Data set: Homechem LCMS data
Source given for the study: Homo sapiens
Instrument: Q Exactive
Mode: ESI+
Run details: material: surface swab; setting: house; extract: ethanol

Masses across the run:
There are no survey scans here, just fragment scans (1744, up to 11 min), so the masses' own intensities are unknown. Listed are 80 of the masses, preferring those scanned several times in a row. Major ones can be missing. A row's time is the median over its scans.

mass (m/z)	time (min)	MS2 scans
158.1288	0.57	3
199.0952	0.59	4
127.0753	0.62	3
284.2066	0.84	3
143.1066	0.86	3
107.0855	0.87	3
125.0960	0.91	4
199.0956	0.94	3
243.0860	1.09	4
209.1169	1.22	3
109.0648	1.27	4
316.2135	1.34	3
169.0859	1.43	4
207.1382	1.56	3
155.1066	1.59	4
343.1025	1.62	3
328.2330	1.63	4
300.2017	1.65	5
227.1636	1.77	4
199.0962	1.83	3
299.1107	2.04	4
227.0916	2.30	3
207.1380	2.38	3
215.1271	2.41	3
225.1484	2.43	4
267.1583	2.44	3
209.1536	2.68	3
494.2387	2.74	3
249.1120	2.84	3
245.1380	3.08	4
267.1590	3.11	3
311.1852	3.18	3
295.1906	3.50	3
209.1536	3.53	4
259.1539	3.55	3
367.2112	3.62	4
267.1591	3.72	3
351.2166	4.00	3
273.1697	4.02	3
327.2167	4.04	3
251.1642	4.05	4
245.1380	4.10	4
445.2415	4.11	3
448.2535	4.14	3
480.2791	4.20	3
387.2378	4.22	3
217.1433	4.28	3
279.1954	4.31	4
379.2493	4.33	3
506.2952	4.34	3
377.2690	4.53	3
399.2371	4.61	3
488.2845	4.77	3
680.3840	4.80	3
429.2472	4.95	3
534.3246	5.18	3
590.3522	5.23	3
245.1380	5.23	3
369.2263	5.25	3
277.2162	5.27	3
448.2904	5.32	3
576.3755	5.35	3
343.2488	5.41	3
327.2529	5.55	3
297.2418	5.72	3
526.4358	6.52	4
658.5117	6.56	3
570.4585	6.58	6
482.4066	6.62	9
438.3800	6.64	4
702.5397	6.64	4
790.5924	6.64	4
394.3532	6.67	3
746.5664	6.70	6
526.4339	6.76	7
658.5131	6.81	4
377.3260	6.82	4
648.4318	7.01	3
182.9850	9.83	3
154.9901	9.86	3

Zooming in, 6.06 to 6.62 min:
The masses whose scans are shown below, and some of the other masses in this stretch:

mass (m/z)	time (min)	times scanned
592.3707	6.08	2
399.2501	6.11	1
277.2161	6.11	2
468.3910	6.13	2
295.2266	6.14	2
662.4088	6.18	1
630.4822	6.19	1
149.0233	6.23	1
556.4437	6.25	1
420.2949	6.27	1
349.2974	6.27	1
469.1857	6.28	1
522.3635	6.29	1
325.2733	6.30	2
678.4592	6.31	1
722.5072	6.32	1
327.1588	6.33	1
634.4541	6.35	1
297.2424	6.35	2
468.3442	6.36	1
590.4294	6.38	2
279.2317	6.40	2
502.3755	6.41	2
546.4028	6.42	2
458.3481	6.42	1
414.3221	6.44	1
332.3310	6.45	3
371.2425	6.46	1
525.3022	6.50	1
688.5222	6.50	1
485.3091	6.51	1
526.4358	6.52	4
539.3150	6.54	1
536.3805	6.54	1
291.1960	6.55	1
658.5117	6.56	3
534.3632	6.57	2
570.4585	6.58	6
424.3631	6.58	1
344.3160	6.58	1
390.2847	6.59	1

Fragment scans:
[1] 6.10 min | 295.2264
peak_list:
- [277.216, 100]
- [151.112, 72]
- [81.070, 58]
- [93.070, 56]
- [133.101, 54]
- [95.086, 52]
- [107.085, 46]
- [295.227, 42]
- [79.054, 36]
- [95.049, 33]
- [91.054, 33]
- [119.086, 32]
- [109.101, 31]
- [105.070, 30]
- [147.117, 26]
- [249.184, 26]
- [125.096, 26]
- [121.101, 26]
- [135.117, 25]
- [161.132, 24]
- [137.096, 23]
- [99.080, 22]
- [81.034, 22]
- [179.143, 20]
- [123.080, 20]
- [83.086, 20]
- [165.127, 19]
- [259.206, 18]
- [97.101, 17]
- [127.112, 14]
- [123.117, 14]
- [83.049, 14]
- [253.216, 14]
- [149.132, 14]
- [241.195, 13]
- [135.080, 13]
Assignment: Composition C18H31O3+; not identified further. Estimated probability 1.00.
Fragment ions:
- 79.054: C6H7+
- 81.034: C5H5O+
- 81.070: C6H9+
- 83.049: C5H7O+
- 83.086: C6H11+
- 91.054: C7H7+
- 93.070: C7H9+
- 95.049: C6H7O+
- 95.086: C7H11+
- 97.101: C7H13+
- 99.080: C6H11O+
- 105.070: C8H9+
- 107.085: C8H11+
- 109.101: C8H13+
- 119.086: C9H11+
- 121.101: C9H13+
- 123.080: C8H11O+
- 123.117: C9H15+
- 127.112: C8H15O+
- 133.101: C10H13+
- 135.117: C10H15+
- 137.096: C9H13O+
- 147.117: C11H15+
- 149.132: C11H17+
- 151.112: C10H15O+
- 161.132: C12H17+
- 165.127: C11H17O+
- 179.143: C12H19O+
- 241.195: C18H25+
- 249.184: C16H25O2+
- 253.216: C16H29O2+
- 259.206: C18H27O+
- 277.216: C18H29O2+
- 295.227: C18H31O3+ precursor

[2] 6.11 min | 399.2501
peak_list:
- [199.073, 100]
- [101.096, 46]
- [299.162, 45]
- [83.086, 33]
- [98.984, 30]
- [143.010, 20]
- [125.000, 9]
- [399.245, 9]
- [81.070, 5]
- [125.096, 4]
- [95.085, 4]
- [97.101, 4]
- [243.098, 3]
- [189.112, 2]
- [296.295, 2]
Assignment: Level 3: C18H39O7P | [M+H]+ | Tri(butoxyethyl)phosphate or isomer | CCCCOCCOP(=O)(OCCOCCCC)OCCOCCCC.
Fragment ions:
- 83.086: C6H11+
- 98.984: H4O4P+
- 101.096: C6H13O+
- 125.000: C2H6O4P+
- 143.010: C2H8O5P+
- 199.073: C6H16O5P+
- 243.098: C8H20O6P+
- 299.162: C12H28O6P+

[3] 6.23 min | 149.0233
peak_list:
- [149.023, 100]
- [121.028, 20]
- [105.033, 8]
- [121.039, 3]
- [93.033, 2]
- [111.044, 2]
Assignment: Composition C8H5O3+; not identified further. Estimated probability 1.00.
Fragment ions:
- 93.033: C6H5O+
- 105.033: C7H5O+
- 121.028: C7H5O2+
- 149.023: C8H5O3+ precursor

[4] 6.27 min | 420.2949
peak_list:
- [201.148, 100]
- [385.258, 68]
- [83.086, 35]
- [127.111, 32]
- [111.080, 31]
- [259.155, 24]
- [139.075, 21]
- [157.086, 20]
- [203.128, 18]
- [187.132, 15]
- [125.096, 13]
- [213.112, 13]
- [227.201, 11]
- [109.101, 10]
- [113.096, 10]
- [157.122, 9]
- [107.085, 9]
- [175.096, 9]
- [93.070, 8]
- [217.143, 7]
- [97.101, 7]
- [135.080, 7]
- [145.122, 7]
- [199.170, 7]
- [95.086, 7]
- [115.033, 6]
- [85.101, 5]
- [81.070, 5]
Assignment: Ion formula probably C21H42NO7+.
Fragment ions:
- 81.070: C6H9+
- 83.086: C6H11+
- 85.101: C6H13+
- 93.070: C7H9+
- 95.086: C7H11+
- 97.101: C7H13+
- 107.085: C8H11+
- 109.101: C8H13+
- 111.080: C7H11O+
- 113.096: C7H13O+
- 127.111: C8H15O+
- 139.075: C8H11O2+
- 145.122: C8H17O2+
- 157.086: C8H13O3+
- 157.122: C9H17O2+
- 175.096: C8H15O4+
- 187.132: C10H19O3+
- 201.148: C11H21O3+
- 203.128: C10H19O4+
- 213.112: C11H17O4+
- 217.143: C11H21O4+
- 227.201: C14H27O2+
- 259.155: C13H23O5+
- 385.258: C21H37O6+

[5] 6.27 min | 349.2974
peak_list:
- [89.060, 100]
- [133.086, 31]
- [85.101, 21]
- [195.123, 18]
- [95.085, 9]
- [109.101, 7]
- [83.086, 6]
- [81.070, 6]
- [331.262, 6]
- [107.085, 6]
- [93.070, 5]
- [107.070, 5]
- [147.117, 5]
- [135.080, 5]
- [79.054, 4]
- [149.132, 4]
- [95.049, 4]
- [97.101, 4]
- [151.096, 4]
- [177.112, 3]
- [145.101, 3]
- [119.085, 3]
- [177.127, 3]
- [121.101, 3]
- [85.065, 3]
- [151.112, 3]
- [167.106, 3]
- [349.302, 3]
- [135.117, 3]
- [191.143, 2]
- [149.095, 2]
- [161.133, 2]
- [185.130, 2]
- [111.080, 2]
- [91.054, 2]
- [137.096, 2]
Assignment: By mass alone: 133.086 C6H13O3+, 109.101 C8H13+, 107.085 C8H11+, 107.070 C4H11O3+, 95.085 C7H11+, 93.070 C7H9+, 89.060 C4H9O2+, 85.101 C6H13+, 83.086 C6H11+, 81.070 C6H9+. Often a marker: 133.086 (polyethylene glycol unit), 89.060 (polyethylene glycol unit); isomers are possible. No confident formula. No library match.

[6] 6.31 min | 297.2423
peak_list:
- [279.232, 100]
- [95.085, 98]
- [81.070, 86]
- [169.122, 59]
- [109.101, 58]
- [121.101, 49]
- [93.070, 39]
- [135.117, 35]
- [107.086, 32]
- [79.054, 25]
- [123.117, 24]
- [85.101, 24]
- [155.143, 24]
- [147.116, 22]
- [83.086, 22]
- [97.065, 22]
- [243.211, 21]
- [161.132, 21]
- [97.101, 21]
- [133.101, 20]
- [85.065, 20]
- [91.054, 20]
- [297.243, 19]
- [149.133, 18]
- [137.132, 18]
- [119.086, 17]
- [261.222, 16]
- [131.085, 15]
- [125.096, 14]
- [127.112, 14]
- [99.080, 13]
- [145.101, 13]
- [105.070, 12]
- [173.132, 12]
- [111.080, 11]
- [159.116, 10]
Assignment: Composition C18H33O3+; not identified further. Estimated probability 1.00.
Fragment ions:
- 79.054: C6H7+
- 81.070: C6H9+
- 83.086: C6H11+
- 85.065: C5H9O+
- 85.101: C6H13+
- 91.054: C7H7+
- 93.070: C7H9+
- 95.085: C7H11+
- 97.065: C6H9O+
- 97.101: C7H13+
- 99.080: C6H11O+
- 105.070: C8H9+
- 107.086: C8H11+
- 109.101: C8H13+
- 111.080: C7H11O+
- 119.086: C9H11+
- 121.101: C9H13+
- 123.117: C9H15+
- 127.112: C8H15O+
- 131.085: C10H11+
- 133.101: C10H13+
- 135.117: C10H15+
- 137.132: C10H17+
- 145.101: C11H13+
- 147.116: C11H15+
- 149.133: C11H17+
- 155.143: C10H19O+
- 159.116: C12H15+
- 161.132: C12H17+
- 169.122: C10H17O2+
- 243.211: C18H27+
- 261.222: C18H29O+
- 279.232: C18H31O2+
- 297.243: C18H33O3+ precursor

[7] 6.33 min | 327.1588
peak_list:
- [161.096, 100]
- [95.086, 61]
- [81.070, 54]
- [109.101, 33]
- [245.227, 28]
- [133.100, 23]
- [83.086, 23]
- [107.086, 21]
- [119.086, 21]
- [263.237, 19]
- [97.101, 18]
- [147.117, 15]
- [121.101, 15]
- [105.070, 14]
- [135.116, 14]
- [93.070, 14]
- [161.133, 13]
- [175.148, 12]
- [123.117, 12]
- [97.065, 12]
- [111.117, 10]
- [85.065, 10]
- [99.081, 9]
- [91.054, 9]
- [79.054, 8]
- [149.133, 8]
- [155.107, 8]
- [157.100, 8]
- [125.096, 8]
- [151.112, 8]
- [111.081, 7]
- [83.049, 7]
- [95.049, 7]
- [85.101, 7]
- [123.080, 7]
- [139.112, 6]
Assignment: C20H23O4+; most likely C20H22O4 as [M+H]+. No structure assigned. Estimated probability 0.97.
Fragment ions:
- 79.054: C6H7+
- 81.070: C6H9+
- 83.049: C5H7O+
- 83.086: C6H11+
- 85.065: C5H9O+
- 85.101: C6H13+
- 91.054: C7H7+
- 93.070: C7H9+
- 95.049: C6H7O+
- 95.086: C7H11+
- 97.065: C6H9O+
- 97.101: C7H13+
- 99.081: C6H11O+
- 105.070: C8H9+
- 107.086: C8H11+
- 109.101: C8H13+
- 111.081: C7H11O+
- 111.117: C8H15+
- 119.086: C9H11+
- 121.101: C9H13+
- 123.080: C8H11O+
- 123.117: C9H15+
- 133.100: C10H13+
- 135.116: C10H15+
- 139.112: C9H15O+
- 147.117: C11H15+
- 149.133: C11H17+
- 151.112: C10H15O+
- 155.107: C9H15O2+
- 157.100: C12H13+
- 161.096: C11H13O+
- 161.133: C12H17+
- 175.148: C13H19+

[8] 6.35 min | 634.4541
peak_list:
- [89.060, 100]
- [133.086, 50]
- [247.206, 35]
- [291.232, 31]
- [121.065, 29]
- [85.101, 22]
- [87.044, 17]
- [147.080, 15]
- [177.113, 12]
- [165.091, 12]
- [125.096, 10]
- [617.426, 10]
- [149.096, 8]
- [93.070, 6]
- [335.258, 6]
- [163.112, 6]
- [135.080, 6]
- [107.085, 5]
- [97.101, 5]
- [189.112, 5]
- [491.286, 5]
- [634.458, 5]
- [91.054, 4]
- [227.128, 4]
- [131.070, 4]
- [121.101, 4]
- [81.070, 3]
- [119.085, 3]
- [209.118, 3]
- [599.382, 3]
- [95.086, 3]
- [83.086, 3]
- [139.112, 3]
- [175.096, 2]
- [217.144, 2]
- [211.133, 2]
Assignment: Formula C33H60O10, ion [M+NH4]+. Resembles Nonoxynol-9 (CCCCCCCCCc1ccc(OCCOCCOCCOCCOCCOCCOCCOCCOCCO)cc1) but not peak for peak; possibly an isomer.
Fragment ions:
- 85.101: C6H13+
- 87.044: C4H7O2+
- 89.060: C4H9O2+
- 91.054: C7H7+
- 93.070: C7H9+
- 119.085: C9H11+
- 121.065: C8H9O+
- 131.070: C6H11O3+
- 133.086: C6H13O3+
- 147.080: C10H11O+
- 149.096: C10H13O+
- 163.112: C11H15O+
- 165.091: C10H13O2+
- 175.096: C8H15O4+
- 177.113: C8H17O4+
- 209.118: C12H17O3+
- 211.133: C12H19O3+
- 247.206: C17H27O+
- 291.232: C19H31O2+
- 335.258: C21H35O3+
- 491.286: C24H43O10+
- 617.426: C33H61O10+
- 634.458: C33H64NO10+ precursor

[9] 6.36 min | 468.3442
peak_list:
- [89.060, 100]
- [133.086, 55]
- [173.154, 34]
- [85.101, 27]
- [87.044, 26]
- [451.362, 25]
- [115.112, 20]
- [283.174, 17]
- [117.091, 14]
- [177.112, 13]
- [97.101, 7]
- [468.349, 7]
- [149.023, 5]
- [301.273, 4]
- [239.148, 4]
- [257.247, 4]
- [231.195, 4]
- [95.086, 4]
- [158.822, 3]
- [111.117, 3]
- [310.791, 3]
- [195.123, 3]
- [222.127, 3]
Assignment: By mass alone: 173.154 C10H21O2+, 133.086 C6H13O3+, 117.091 C6H13O2+, 115.112 C7H15O+, 97.101 C7H13+, 89.060 C4H9O2+, 87.044 C4H7O2+, 85.101 C6H13+. Often a marker: 133.086 (polyethylene glycol unit), 89.060 (polyethylene glycol unit); isomers are possible. Candidate ion formulas, none certain: C23H51NO6P+ 0.45. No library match.

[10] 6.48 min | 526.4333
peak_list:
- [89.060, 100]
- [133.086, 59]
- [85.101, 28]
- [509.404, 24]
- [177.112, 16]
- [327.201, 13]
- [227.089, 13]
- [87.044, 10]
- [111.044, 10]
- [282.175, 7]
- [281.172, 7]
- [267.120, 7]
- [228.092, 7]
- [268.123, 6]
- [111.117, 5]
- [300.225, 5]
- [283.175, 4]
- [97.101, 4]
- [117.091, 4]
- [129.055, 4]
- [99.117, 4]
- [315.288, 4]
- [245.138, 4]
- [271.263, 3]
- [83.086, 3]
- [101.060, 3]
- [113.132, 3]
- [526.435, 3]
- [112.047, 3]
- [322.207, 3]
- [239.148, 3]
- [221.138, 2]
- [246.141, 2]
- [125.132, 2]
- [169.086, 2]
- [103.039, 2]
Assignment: C27H60NO8+; most likely C27H56O8 as [M+NH4]+. No structure assigned. Estimated probability 0.92.
Chance of each structure for C27H56O8 [M+NH4]+:
- CCCCCCCCCCCCCOCCOCCOCCOCCOCCOCCOCCO 19%
- CCCCCCCCCCCC(C)OCCOCCOCCOCCOCCOCCOCCO (in silico) 10%
- other 71%
Fragment ions:
- 85.101: C6H13+
- 87.044: C4H7O2+
- 97.101: C7H13+
- 111.044: C6H7O2+
- 111.117: C8H15+
- 117.091: C6H13O2+
- 283.175: C12H27O7+
- 327.201: C14H31O8+
- 509.404: C27H57O8+
- 526.435: C27H60NO8+ precursor

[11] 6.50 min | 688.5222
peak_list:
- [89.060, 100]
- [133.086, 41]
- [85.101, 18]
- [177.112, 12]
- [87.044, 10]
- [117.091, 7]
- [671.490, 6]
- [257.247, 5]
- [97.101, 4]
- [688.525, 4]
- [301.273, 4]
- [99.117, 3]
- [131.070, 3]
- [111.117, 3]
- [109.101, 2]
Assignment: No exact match. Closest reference: Polidocanol, CCCCCCCCCCCCOCCOCCOCCOCCOCCOCCOCCOCCOCCO ([M+NH4]+ 600.4681), shifted by +88.0524 (+C4H8O2). That gives C34H70O12 ([M+NH4]+). The formula is firmer than the structure.
Fragment ions:
- 85.101: C6H13+
- 87.044: C4H7O2+
- 89.060: C4H9O2+
- 97.101: C7H13+
- 99.117: C7H15+
- 111.117: C8H15+
- 117.091: C6H13O2+
- 131.070: C6H11O3+
- 133.086: C6H13O3+
- 177.112: C8H17O4+
- 257.247: C16H33O2+
- 301.273: C18H37O3+
- 688.525: C34H74NO12+ precursor

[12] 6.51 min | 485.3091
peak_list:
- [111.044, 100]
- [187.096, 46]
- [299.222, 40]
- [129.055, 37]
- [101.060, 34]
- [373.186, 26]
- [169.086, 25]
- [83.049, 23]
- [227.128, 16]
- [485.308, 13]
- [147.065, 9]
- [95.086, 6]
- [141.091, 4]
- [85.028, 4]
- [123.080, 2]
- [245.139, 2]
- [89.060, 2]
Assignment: By mass alone: 129.055 C6H9O3+, 111.044 C6H7O2+, 101.060 C5H9O2+, 95.086 C7H11+, 83.049 C5H7O+. Candidate ion formulas, none certain: C26H45O8+ 0.27; C24H46NaO8+ 0.09. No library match.

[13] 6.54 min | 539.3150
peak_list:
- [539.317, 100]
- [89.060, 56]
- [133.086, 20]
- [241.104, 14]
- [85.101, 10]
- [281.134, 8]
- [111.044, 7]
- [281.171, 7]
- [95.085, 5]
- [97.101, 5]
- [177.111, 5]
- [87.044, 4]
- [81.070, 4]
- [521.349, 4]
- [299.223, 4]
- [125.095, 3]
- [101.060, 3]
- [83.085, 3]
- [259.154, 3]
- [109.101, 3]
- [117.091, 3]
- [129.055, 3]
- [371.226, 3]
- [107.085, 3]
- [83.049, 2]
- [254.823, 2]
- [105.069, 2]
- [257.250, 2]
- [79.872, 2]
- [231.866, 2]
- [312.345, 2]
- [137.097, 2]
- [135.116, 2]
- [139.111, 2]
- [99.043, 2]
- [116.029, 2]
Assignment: By mass alone: 133.086 C6H13O3+, 129.055 C6H9O3+, 117.091 C6H13O2+, 109.101 C8H13+, 101.060 C5H9O2+, 97.101 C7H13+, 95.085 C7H11+, 89.060 C4H9O2+, 87.044 C4H7O2+, 85.101 C6H13+, 83.085 C6H11+, 81.070 C6H9+. Often a marker: 133.086 (polyethylene glycol unit), 89.060 (polyethylene glycol unit); isomers are possible. Candidate ion formulas, none certain: C28H47N2O6S+ 0.45. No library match.

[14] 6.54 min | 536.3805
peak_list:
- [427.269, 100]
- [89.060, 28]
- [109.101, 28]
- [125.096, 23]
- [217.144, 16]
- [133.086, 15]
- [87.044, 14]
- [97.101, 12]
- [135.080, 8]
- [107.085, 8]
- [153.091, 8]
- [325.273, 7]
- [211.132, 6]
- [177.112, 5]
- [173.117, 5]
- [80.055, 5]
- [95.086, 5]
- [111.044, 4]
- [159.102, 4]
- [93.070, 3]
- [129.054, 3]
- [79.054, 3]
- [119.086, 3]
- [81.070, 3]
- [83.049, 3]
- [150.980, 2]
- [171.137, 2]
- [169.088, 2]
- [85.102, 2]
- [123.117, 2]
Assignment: By mass alone: 173.117 C9H17O3+, 133.086 C6H13O3+, 109.101 C8H13+, 107.085 C8H11+, 97.101 C7H13+, 89.060 C4H9O2+, 87.044 C4H7O2+. Often a marker: 89.060 (polyethylene glycol unit); isomers are possible. Candidate ion formulas, none certain: C27H54NO9+ 0.23. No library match.

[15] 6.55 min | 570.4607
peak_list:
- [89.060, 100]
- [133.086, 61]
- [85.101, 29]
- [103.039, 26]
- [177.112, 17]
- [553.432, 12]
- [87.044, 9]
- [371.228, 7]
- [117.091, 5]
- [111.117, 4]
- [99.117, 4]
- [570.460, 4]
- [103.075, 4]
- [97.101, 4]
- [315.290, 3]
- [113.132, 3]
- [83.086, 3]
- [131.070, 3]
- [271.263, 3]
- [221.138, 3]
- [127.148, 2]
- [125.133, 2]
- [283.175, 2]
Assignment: Level 3: related to the [M+NH4]+ ion of Polidocanol, CCCCCCCCCCCCOCCOCCOCCOCCOCCOCCOCCOCCOCCO, with -CH2O (-30.0106 Da). Formula C29H60O9, [M+NH4]+. The formula is firmer than the structure.
Fragment ions:
- 83.086: C6H11+
- 85.101: C6H13+
- 87.044: C4H7O2+
- 89.060: C4H9O2+
- 97.101: C7H13+
- 99.117: C7H15+
- 103.075: C5H11O2+
- 111.117: C8H15+
- 113.132: C8H17+
- 117.091: C6H13O2+
- 125.133: C9H17+
- 127.148: C9H19+
- 131.070: C6H11O3+
- 133.086: C6H13O3+
- 177.112: C8H17O4+
- 221.138: C10H21O5+
- 271.263: C17H35O2+
- 283.175: C12H27O7+
- 371.228: C16H35O9+
- 553.432: C29H61O9+
- 570.460: C29H64NO9+ precursor

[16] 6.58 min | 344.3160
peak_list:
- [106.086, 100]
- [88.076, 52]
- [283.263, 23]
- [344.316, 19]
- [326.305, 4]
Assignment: [M+H]+ of C20H41NO3; probably N,N-bis(2-hydroxyethyl)hexadecanamide, CCCCCCCCCCCCCCCC(=O)N(CCO)CCO or a near isomer. Estimated probability 0.78.
Fragment ions:
- 88.076: C4H10NO+
- 106.086: C4H12NO2+
- 283.263: C18H35O2+
- 326.305: C20H40NO2+
- 344.316: C20H42NO3+ precursor

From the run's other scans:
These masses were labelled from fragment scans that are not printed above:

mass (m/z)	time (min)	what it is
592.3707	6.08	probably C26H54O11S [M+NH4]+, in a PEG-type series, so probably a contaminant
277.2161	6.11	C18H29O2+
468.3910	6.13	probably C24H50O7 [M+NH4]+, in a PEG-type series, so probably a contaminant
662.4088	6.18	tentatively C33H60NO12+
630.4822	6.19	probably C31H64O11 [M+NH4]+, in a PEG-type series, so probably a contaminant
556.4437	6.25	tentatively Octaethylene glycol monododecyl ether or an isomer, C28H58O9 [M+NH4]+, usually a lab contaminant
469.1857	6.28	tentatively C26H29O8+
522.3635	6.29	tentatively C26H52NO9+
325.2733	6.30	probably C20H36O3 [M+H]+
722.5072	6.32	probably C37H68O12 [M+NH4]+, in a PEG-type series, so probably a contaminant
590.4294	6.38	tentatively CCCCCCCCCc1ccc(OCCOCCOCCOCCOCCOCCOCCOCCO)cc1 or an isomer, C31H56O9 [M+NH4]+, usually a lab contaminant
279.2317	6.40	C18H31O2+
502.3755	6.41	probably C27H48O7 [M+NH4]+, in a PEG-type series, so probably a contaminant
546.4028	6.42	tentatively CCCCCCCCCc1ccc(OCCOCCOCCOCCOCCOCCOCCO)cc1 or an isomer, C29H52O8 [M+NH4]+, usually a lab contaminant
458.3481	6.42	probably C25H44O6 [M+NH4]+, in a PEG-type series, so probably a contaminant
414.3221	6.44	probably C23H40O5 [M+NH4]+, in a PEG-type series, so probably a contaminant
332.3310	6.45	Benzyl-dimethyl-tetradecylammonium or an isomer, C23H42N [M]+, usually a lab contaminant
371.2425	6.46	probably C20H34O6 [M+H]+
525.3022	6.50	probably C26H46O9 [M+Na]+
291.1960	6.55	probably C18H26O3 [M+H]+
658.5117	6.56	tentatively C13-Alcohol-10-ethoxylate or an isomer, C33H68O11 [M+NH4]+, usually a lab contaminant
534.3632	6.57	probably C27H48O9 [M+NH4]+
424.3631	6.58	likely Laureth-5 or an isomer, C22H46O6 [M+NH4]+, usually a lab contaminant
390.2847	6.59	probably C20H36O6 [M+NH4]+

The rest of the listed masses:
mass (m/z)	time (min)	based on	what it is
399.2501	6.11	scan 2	tentatively Tri(butoxyethyl)phosphate or an isomer, C18H39O7P [M+H]+, usually a lab contaminant
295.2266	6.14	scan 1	C18H31O3+
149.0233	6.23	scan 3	C8H5O3+
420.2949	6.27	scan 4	tentatively C21H42NO7+
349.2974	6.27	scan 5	unassigned
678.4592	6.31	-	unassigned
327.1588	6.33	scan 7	probably C20H22O4 [M+H]+
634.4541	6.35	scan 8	tentatively Nonoxynol-9 or an isomer, C33H60O10 [M+NH4]+, usually a lab contaminant
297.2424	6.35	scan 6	C18H33O3+
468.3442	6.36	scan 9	unassigned
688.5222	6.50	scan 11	probably C34H70O12 [M+NH4]+, in a PEG-type series, so probably a contaminant
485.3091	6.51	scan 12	unassigned
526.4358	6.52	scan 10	probably C27H56O8 [M+NH4]+
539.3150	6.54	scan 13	unassigned
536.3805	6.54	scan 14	unassigned
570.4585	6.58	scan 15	probably C29H60O9 [M+NH4]+, in a PEG-type series, so probably a contaminant
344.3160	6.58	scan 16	likely N,N-bis(2-hydroxyethyl)hexadecanamide or an isomer, C20H41NO3 [M+H]+, usually a lab contaminant